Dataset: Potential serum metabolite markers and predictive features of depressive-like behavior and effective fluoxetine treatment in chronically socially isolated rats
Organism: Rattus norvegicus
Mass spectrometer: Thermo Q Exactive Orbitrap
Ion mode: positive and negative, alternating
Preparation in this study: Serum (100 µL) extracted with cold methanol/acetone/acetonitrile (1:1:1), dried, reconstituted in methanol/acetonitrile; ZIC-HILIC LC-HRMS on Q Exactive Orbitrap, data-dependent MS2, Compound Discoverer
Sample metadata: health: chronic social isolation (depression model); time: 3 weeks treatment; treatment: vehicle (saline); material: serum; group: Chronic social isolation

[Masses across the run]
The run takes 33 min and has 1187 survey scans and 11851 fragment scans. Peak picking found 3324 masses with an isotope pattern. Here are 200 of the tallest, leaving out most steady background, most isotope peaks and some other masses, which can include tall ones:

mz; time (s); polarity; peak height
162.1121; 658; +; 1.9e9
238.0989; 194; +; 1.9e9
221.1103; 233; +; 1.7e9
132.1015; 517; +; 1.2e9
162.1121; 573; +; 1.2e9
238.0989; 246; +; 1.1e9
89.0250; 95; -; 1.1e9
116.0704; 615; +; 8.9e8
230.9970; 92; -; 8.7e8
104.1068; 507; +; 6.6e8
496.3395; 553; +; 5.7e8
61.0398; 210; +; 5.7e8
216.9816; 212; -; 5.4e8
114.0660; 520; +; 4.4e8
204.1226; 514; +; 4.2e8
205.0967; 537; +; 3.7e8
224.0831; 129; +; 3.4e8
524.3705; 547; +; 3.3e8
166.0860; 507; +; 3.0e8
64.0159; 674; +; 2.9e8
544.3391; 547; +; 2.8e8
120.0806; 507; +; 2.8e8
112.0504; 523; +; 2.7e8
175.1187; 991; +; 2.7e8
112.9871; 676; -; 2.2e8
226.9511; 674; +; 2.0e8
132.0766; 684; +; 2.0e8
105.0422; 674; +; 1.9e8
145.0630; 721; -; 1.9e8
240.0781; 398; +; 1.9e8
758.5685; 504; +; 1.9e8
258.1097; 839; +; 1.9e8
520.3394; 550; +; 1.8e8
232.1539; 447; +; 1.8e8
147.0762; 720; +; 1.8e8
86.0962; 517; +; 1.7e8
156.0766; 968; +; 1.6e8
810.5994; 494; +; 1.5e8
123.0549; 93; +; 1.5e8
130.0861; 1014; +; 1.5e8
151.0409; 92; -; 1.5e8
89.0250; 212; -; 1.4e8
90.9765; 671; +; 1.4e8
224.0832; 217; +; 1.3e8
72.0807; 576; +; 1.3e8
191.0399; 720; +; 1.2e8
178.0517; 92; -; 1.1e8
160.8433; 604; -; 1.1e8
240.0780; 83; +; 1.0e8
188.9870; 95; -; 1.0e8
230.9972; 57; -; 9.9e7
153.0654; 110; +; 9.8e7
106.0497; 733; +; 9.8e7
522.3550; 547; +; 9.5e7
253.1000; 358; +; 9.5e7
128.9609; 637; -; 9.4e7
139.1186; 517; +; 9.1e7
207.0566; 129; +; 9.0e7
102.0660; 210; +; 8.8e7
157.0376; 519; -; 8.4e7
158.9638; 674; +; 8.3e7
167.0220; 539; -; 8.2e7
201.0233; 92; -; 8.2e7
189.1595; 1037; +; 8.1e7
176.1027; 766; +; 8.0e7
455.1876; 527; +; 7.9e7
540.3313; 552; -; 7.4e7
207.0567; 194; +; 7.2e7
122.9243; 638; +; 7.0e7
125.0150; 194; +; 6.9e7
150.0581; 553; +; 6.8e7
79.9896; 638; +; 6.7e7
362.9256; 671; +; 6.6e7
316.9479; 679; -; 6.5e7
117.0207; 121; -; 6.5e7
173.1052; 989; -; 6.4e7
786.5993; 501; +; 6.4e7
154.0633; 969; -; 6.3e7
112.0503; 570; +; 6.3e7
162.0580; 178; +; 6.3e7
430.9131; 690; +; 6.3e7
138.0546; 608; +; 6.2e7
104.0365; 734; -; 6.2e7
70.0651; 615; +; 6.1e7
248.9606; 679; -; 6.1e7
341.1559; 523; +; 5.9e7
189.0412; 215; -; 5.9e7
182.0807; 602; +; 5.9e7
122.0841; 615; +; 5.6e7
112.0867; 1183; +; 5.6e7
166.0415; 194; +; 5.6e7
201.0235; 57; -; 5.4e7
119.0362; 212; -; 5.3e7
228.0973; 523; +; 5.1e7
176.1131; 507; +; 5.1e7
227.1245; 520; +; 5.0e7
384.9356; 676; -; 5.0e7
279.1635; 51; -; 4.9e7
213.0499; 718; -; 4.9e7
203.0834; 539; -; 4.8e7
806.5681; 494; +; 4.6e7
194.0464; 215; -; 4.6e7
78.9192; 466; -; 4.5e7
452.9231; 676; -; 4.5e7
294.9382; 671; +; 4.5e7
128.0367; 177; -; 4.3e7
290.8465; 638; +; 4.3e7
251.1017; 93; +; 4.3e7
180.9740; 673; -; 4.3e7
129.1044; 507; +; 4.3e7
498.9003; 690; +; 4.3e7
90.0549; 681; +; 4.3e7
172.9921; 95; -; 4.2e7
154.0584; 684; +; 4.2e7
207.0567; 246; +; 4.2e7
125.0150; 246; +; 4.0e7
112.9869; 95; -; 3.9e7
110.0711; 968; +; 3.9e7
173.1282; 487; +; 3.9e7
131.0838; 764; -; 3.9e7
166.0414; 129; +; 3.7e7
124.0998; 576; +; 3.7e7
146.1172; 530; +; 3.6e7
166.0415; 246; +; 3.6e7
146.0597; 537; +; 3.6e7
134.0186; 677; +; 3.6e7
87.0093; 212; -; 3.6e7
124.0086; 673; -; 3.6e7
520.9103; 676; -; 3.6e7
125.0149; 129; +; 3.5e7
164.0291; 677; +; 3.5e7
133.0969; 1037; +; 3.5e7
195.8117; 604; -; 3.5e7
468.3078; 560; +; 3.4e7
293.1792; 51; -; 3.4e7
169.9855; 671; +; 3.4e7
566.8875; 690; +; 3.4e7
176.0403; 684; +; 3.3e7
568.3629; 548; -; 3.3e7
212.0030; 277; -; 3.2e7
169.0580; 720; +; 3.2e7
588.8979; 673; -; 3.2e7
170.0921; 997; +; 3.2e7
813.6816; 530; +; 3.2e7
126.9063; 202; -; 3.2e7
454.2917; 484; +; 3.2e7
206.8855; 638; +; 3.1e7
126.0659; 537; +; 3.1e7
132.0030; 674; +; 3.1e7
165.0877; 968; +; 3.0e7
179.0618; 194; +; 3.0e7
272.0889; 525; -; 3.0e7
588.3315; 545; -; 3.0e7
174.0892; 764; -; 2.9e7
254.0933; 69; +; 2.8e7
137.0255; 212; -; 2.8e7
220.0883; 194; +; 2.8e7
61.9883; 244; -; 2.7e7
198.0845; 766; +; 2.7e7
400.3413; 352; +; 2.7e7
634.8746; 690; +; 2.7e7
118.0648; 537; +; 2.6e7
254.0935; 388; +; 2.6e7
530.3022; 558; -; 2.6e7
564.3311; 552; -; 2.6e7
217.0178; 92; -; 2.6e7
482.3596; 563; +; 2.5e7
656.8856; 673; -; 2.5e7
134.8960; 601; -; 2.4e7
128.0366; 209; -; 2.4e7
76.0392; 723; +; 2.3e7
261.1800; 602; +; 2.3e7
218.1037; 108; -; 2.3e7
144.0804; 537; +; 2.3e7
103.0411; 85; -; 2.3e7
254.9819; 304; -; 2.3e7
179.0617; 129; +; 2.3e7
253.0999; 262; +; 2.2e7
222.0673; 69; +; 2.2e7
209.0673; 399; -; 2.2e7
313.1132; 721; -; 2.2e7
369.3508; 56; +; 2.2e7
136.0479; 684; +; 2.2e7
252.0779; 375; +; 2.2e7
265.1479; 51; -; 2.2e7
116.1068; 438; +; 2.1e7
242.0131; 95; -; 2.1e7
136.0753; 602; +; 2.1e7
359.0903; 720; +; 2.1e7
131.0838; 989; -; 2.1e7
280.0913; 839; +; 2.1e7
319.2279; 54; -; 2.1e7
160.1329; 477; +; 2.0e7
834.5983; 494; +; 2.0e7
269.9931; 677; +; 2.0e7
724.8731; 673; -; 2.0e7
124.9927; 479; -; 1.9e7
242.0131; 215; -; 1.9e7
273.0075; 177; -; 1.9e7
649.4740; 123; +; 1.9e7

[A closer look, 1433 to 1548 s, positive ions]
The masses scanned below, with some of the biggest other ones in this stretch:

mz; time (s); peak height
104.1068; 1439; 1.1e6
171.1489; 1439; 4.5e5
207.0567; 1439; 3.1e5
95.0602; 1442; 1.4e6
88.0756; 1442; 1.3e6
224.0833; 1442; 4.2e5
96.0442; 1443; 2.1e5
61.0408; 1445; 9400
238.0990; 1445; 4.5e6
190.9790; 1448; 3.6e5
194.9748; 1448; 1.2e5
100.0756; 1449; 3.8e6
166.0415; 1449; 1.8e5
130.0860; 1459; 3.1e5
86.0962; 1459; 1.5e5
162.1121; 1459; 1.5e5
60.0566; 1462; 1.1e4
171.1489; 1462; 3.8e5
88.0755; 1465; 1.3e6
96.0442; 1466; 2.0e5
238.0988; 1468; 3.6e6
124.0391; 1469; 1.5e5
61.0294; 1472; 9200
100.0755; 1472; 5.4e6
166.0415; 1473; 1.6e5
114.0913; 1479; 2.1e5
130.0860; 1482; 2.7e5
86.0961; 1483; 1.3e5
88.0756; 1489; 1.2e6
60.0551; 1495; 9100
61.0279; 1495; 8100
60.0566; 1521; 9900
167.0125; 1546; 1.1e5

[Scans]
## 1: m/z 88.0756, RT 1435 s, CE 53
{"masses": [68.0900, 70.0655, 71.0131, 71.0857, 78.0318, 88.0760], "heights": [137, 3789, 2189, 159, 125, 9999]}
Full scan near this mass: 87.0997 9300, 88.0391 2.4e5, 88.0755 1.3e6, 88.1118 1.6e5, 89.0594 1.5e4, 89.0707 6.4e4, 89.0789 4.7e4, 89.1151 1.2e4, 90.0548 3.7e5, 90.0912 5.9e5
C4H10NO+; most likely C4H9NO as [M+H]+. No structure assigned.
Candidates for C4H9NO [M+H]+, with the chance of each: 2-(1-Aziridinyl)ethanol, OCCN1CC1 17% | pyrrolidin-3-ol, OC1CCNC1 6% | 3-aminobutan-2-one, CC(=O)C(C)N 5% | other 72%
Peaks: 88.0760 C4H10NO+ precursor | 70.0655 C4H8N+ (H2O lost)

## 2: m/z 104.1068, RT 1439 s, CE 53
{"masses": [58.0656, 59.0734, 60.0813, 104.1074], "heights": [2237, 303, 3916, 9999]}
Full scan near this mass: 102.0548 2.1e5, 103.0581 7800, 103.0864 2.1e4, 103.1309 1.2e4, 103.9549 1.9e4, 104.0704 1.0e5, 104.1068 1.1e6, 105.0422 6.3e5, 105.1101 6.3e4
[M]+ of C5H14NO: Choline, C[N+](C)(C)CCO. Class: Organonitrogen compounds.
Candidates for C5H14NO [M]+, with the chance of each: Choline, C[N+](C)(C)CCO 92% | other 8%
Peaks: 104.1074 C5H14NO+ precursor | 60.0813 C3H10N+ protonated trimethylamine | 58.0656 C3H8N+ dimethyliminium

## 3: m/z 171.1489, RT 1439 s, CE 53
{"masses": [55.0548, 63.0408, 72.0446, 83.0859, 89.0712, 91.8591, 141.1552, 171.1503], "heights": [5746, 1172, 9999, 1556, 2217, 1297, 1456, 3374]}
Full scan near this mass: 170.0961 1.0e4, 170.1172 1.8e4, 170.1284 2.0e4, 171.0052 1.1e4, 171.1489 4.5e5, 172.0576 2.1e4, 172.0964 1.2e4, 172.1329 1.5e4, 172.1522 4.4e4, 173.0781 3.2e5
C9H19N2O+; most likely C9H18N2O as [M+H]+. No structure assigned.
Candidates for C9H18N2O [M+H]+, with the chance of each: 3-Cyclohexyl-1,1-dimethylurea, CN(C)C(=O)NC1CCCCC1 39% | other 61%
Peaks: 171.1503 C9H19N2O+ precursor | 89.0712 C3H9N2O+ (C6H10 lost) | 83.0859 C6H11+ (C3H8N2O lost) | 72.0446 C3H6NO+ (C6H13N lost) | 55.0548 C4H7+

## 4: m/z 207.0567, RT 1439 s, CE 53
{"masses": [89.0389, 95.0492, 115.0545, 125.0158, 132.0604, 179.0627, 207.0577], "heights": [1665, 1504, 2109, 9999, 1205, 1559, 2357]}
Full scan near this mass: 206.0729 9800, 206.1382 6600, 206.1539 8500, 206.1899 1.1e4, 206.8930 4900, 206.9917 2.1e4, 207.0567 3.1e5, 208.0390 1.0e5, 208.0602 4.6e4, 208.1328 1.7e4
The ion is C12H12ClO+.
Peaks: 207.0577 C12H12ClO+ precursor | 179.0627 C11H12Cl+ (CO lost) | 125.0158 C7H6Cl+ (C5H6O lost) | 115.0545 C9H7+ (C3H5ClO lost) | 95.0492 C6H7O+ | 89.0389 C7H5+

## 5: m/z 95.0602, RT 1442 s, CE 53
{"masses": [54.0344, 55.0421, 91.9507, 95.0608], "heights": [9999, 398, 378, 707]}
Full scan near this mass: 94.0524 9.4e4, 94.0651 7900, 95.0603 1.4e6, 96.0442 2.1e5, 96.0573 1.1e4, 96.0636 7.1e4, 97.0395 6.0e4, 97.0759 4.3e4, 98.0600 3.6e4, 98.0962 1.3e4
The ion is C5H7N2+.
Peaks: 95.0608 C5H7N2+ precursor | 54.0344 C3H4N+ (C2H3N lost)

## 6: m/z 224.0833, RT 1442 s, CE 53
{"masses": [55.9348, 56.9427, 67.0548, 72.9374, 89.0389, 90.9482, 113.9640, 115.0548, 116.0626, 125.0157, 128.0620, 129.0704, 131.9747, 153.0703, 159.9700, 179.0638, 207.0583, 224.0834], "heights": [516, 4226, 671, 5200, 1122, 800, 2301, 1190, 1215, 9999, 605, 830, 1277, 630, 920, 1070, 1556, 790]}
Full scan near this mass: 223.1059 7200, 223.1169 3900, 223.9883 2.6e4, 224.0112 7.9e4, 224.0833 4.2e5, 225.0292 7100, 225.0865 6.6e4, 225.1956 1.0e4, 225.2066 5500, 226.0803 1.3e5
The ion is C12H15ClNO+. Class: Benzene and substituted derivatives.
Peaks: 224.0834 C12H15ClNO+ precursor | 207.0583 C12H12ClO+ (NH3 lost) | 129.0704 C10H9+ (C2H6ClNO lost) | 125.0157 C7H6Cl+ (C5H9NO lost) | 116.0626 C9H8+• | 115.0548 C9H7+ | 89.0389 C7H5+ | 67.0548 C5H7+

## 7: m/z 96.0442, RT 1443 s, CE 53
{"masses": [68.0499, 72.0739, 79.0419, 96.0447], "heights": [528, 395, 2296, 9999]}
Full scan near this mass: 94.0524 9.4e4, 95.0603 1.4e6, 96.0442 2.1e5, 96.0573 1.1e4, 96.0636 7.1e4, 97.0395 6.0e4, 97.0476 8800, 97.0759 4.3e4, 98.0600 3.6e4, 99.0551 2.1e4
The ion is C5H6NO+. Possibly formed in the source.
Peaks: 96.0447 C5H6NO+ precursor | 79.0419 C5H5N+• | 68.0499 C4H6N+ (CO lost)

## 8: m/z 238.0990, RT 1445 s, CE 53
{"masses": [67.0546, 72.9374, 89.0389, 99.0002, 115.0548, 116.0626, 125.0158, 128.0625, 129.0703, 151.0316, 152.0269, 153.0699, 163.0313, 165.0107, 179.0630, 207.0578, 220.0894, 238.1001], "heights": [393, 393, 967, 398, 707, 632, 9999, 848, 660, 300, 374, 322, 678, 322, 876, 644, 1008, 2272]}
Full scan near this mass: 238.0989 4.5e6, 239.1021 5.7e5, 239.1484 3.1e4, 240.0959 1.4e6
C13H16ClNO, seen as [M+H]+. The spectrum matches Ketamine, c1cccc(Cl)c1C1(NC)CCCCC1=O (MSI level 2). Compound class: Benzene and substituted derivatives.
Peaks: 238.1001 C13H17ClNO+ precursor | 165.0107 C9H6ClO+ (C4H11N lost) | 163.0313 C10H8Cl+ (C3H9NO lost) | 152.0269 C8H7ClN+ (C5H10O lost) | 151.0316 C9H8Cl+ (C4H9NO lost) | 129.0703 C10H9+ | 125.0158 C7H6Cl+ chlorobenzyl | 115.0548 C9H7+ | 99.0002 C5H4Cl+ | 89.0389 C7H5+ | 67.0546 C5H7+

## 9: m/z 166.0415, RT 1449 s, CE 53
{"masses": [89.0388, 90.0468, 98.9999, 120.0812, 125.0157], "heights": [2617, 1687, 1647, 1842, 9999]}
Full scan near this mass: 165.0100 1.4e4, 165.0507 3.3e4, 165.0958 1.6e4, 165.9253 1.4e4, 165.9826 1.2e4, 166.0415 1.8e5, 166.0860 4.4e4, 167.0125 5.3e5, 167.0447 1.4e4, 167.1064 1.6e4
The ion is C9H9ClN+. Class: Benzene and substituted derivatives.
Peaks: 125.0157 C7H6Cl+ (C2H3N lost) | 98.9999 C5H4Cl+ (C4H5N lost) | 90.0468 C7H6+• | 89.0388 C7H5+ (C2H4ClN lost)

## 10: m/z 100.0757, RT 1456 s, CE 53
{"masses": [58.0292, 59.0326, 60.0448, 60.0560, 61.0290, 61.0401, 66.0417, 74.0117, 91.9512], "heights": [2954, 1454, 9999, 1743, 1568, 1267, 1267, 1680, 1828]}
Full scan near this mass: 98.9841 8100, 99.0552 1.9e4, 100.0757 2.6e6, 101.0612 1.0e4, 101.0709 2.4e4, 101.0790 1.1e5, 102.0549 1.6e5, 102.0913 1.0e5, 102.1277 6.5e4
The ion is C5H10NO+.
Peaks: 60.0448 C2H6NO+ (C3H4 lost) | 58.0292 C2H4NO+ (C3H6 lost)

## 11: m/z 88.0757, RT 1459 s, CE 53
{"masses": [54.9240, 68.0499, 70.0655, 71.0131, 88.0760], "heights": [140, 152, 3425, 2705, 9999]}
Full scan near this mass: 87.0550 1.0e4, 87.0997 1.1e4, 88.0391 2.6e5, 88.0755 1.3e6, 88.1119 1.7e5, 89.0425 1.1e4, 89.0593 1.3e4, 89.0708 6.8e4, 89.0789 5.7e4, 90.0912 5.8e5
C4H10NO+; most likely C4H9NO as [M+H]+. No structure assigned.
Candidates for C4H9NO [M+H]+, with the chance of each: 2-(1-Aziridinyl)ethanol, OCCN1CC1 17% | pyrrolidin-3-ol, OC1CCNC1 6% | Morpholine, C1COCCN1 6% | 3-aminobutan-2-one, CC(=O)C(C)N 4% | other 67%
Peaks: 88.0760 C4H10NO+ precursor | 70.0655 C4H8N+ (H2O lost)

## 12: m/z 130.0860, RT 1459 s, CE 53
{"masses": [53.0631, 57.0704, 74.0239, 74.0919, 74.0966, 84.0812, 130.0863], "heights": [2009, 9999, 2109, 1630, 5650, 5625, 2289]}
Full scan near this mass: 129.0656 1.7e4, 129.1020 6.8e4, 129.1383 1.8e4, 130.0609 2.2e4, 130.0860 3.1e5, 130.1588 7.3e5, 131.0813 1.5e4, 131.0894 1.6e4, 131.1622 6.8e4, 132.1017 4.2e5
C6H12NO2+; most likely C6H11NO2 as [M+H]+. No structure assigned.
Candidates for C6H11NO2 [M+H]+, with the chance of each: Pipecolic acid, O=C(O)C1CCCCN1 21% | 2-imino-4-methylpentanoic acid, CC(C)CC(=N)C(=O)O 3% | other 76%
Peaks: 130.0863 C6H12NO2+ precursor | 84.0812 C5H10N+ (CH2O2 lost) | 74.0966 C4H12N+ (C2O2 lost) | 74.0239 C2H4NO2+ (C4H8 lost) | 57.0704 C4H9+ (C2H3NO2 lost)

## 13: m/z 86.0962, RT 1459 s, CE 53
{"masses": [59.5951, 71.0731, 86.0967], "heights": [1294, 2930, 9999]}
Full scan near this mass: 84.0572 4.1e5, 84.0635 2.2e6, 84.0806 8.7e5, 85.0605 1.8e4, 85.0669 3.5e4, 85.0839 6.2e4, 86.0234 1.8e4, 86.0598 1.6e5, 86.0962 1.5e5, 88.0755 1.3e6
The ion is C5H12N+. A better scan would help confirm this. The spectrum may be mixed.

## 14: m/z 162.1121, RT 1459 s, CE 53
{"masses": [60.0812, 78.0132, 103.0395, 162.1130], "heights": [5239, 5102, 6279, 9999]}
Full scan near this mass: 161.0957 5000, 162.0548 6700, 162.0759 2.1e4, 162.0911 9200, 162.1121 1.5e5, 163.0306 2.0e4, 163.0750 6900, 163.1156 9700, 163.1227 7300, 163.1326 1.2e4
The ion is C7H16NO3+.
Peaks: 162.1130 C7H16NO3+ precursor | 103.0395 C4H7O3+ (C3H9N lost) | 60.0812 C3H10N+

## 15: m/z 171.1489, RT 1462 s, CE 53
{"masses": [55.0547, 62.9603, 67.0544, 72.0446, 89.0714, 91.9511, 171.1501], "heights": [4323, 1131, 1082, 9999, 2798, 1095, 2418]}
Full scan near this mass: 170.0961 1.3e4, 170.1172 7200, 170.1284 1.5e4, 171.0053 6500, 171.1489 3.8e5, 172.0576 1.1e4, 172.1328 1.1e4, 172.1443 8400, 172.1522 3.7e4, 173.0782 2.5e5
C9H19N2O+; most likely C9H18N2O as [M+H]+. No structure assigned.
Candidates for C9H18N2O [M+H]+, with the chance of each: 3-Cyclohexyl-1,1-dimethylurea, CN(C)C(=O)NC1CCCCC1 14% | N,N,4,4,6-pentamethyl-5,6-dihydro-1,3-oxazin-2-amine, CC1CC(C)(C)N=C(N(C)C)O1 11% | other 75%
Peaks: 171.1501 C9H19N2O+ precursor | 89.0714 C3H9N2O+ (C6H10 lost) | 72.0446 C3H6NO+ (C6H13N lost) | 67.0544 C5H7+ | 55.0547 C4H7+

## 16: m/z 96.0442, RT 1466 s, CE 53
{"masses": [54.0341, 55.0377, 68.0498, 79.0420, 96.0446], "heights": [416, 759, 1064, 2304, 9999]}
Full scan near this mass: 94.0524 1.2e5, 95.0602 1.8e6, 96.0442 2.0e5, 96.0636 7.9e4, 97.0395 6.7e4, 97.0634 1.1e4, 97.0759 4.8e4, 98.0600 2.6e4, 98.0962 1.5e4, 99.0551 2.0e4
The ion is C5H6NO+. Possibly formed in the source.
Peaks: 96.0446 C5H6NO+ precursor | 79.0420 C5H5N+• | 68.0498 C4H6N+ (CO lost) | 54.0341 C3H4N+ (C2H2O lost)

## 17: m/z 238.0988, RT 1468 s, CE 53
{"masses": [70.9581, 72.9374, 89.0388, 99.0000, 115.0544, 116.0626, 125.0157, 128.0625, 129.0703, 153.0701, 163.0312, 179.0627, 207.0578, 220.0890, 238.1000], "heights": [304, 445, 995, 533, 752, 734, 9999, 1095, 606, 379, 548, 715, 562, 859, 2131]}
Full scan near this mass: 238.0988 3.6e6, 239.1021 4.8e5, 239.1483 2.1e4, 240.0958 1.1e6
[M+H]+, C13H16ClNO, C1CCCC(NC)(c2ccccc2Cl)C1=O, Ketamine [level 2]. Compound class: Benzene and substituted derivatives.
Peaks: 238.1000 C13H17ClNO+ precursor | 163.0312 C10H8Cl+ (C3H9NO lost) | 129.0703 C10H9+ | 128.0625 C10H8+• | 125.0157 C7H6Cl+ chlorobenzyl | 115.0544 C9H7+ | 99.0000 C5H4Cl+ | 89.0388 C7H5+

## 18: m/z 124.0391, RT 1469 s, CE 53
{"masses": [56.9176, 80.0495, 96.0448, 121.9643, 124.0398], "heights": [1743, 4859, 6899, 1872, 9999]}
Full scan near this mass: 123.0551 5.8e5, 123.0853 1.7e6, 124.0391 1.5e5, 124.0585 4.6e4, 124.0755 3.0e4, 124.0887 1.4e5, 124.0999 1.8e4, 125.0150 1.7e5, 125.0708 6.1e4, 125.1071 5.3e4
C6H6NO2+; most likely C6H5NO2 as [M+H]+. No structure assigned.
Candidates for C6H5NO2 [M+H]+, with the chance of each: nicotinic acid, O=C(O)c1cccnc1 48% | Isonicotinic acid, O=C(O)c1ccncc1 22% | other 30%
Peaks: 124.0398 C6H6NO2+ precursor | 96.0448 C5H6NO+ (CO lost) | 80.0495 C5H6N+ (CO2 lost)

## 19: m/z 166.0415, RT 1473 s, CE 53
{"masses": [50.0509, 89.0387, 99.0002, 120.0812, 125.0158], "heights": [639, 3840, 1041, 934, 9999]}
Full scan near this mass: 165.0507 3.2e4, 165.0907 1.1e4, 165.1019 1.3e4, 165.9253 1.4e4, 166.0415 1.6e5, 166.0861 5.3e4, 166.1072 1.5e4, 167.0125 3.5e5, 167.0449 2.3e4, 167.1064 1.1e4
The ion is C9H9ClN+. Class: Benzene and substituted derivatives.
Peaks: 125.0158 C7H6Cl+ (C2H3N lost) | 99.0002 C5H4Cl+ (C4H5N lost) | 89.0387 C7H5+ (C2H4ClN lost)

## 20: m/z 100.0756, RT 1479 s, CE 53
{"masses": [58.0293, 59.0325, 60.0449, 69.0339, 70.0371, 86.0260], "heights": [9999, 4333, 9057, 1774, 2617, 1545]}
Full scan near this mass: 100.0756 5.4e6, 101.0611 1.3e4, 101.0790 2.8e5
The ion is C5H10NO+.
Peaks: 69.0339 C4H5O+ (CH5N lost) | 60.0449 C2H6NO+ (C3H4 lost) | 58.0293 C2H4NO+ (C3H6 lost)

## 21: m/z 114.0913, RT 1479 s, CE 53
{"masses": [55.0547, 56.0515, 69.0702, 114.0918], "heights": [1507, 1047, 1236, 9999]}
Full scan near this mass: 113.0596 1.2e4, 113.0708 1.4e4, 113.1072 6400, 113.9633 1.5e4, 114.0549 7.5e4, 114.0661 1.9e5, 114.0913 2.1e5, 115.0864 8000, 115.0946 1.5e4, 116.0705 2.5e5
The ion is C6H12NO+.
Peaks: 114.0918 C6H12NO+ precursor | 69.0702 C5H9+ (CH3NO lost) | 55.0547 C4H7+ (C2H5NO lost)

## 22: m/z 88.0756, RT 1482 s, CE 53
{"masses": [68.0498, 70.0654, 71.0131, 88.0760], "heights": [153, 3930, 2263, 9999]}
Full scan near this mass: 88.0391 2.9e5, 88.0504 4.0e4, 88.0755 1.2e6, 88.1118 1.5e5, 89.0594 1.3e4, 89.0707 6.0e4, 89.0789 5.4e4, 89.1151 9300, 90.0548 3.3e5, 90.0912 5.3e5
C4H10NO+; most likely C4H9NO as [M+H]+. No structure assigned.
Candidates for C4H9NO [M+H]+, with the chance of each: 2-(1-Aziridinyl)ethanol, OCCN1CC1 17% | pyrrolidin-3-ol, OC1CCNC1 6% | Morpholine, C1COCCN1 6% | 3-aminobutan-2-one, CC(=O)C(C)N 4% | other 67%
Peaks: 88.0760 C4H10NO+ precursor | 70.0654 C4H8N+ (H2O lost)

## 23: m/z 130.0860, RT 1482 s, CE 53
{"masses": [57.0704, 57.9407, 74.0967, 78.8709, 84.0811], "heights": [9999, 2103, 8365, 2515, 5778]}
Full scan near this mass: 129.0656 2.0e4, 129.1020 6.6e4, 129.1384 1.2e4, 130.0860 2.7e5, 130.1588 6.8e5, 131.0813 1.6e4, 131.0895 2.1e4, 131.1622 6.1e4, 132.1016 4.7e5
The ion is C6H12NO2+.
Candidates for C6H11NO2 [M+H]+, with the chance of each: Pipecolic acid, O=C(O)C1CCCCN1 27% | NC(CC1CC1)C(=O)O 3% | other 70%
Peaks: 84.0811 C5H10N+ (CH2O2 lost) | 74.0967 C4H12N+ (C2O2 lost) | 57.0704 C4H9+ (C2H3NO2 lost)

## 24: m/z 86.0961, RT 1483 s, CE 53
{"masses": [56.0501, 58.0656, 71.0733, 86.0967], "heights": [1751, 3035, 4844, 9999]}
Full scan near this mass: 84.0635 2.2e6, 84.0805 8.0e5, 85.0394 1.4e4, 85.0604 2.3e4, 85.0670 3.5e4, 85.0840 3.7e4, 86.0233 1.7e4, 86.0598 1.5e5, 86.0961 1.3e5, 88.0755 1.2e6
The ion is C5H12N+. Class: Organonitrogen compounds.
Peaks: 86.0967 C5H12N+ precursor | 58.0656 C3H8N+ (C2H4 lost) | 56.0501 C3H6N+ (C2H6 lost)

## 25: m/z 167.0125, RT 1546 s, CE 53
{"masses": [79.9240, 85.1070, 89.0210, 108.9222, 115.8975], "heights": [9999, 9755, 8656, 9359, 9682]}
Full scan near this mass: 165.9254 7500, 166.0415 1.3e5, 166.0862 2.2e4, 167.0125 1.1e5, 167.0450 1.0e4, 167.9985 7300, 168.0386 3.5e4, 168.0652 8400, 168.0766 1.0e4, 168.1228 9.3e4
Likely inorganic or metal-containing ion.

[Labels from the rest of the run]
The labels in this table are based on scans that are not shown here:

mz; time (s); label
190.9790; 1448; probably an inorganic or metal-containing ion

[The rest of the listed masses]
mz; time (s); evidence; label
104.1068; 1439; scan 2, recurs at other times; Choline, C5H14NO [M]+ (perhaps background, or a peak's tail)
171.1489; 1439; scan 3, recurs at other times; probably C9H18N2O [M+H]+ (perhaps background, or a peak's tail)
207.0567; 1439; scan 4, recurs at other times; C12H12ClO+ (perhaps background, or a peak's tail)
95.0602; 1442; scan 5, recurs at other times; C5H7N2+ (perhaps background, or a peak's tail)
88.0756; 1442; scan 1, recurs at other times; probably C4H9NO [M+H]+ (perhaps background, or a peak's tail)
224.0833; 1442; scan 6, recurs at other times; C12H15ClNO+ (perhaps background, or a peak's tail)
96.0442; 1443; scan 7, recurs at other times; C5H6NO+ (perhaps background, or a peak's tail)
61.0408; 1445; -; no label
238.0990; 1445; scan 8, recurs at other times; putatively Ketamine, C13H16ClNO [M+H]+ (perhaps background, or a peak's tail)
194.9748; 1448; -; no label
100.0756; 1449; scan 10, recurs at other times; C5H10NO+ (perhaps background, or a peak's tail)
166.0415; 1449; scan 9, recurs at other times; C9H9ClN+ (perhaps background, or a peak's tail)
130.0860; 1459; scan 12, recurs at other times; probably C6H11NO2 [M+H]+ (perhaps background, or a peak's tail)
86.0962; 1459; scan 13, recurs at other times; probably C5H12N+ (the spectrum may be mixed) (perhaps background, or a peak's tail)
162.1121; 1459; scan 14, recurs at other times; C7H16NO3+ (perhaps background, or a peak's tail)
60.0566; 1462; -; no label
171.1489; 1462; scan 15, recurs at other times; probably C9H18N2O [M+H]+ (perhaps background, or a peak's tail)
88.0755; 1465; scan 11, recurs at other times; probably C4H9NO [M+H]+ (perhaps background, or a peak's tail)
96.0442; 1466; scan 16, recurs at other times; C5H6NO+ (perhaps background, or a peak's tail)
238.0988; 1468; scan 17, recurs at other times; putatively Ketamine, C13H16ClNO [M+H]+ (perhaps background, or a peak's tail)
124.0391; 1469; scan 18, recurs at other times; probably C6H5NO2 [M+H]+ (perhaps background, or a peak's tail)
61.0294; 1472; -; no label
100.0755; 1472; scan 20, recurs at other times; C5H10NO+ (perhaps background, or a peak's tail)
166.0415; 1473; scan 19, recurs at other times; C9H9ClN+ (perhaps background, or a peak's tail)
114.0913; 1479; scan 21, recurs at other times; C6H12NO+ (perhaps background, or a peak's tail)
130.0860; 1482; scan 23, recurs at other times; C6H12NO2+ (perhaps background, or a peak's tail)
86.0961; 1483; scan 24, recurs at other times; C5H12N+ (perhaps background, or a peak's tail)
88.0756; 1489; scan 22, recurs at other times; probably C4H9NO [M+H]+ (perhaps background, or a peak's tail)
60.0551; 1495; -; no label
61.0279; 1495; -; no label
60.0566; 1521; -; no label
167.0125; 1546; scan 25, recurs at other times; probably an inorganic or metal-containing ion (perhaps background, or a peak's tail)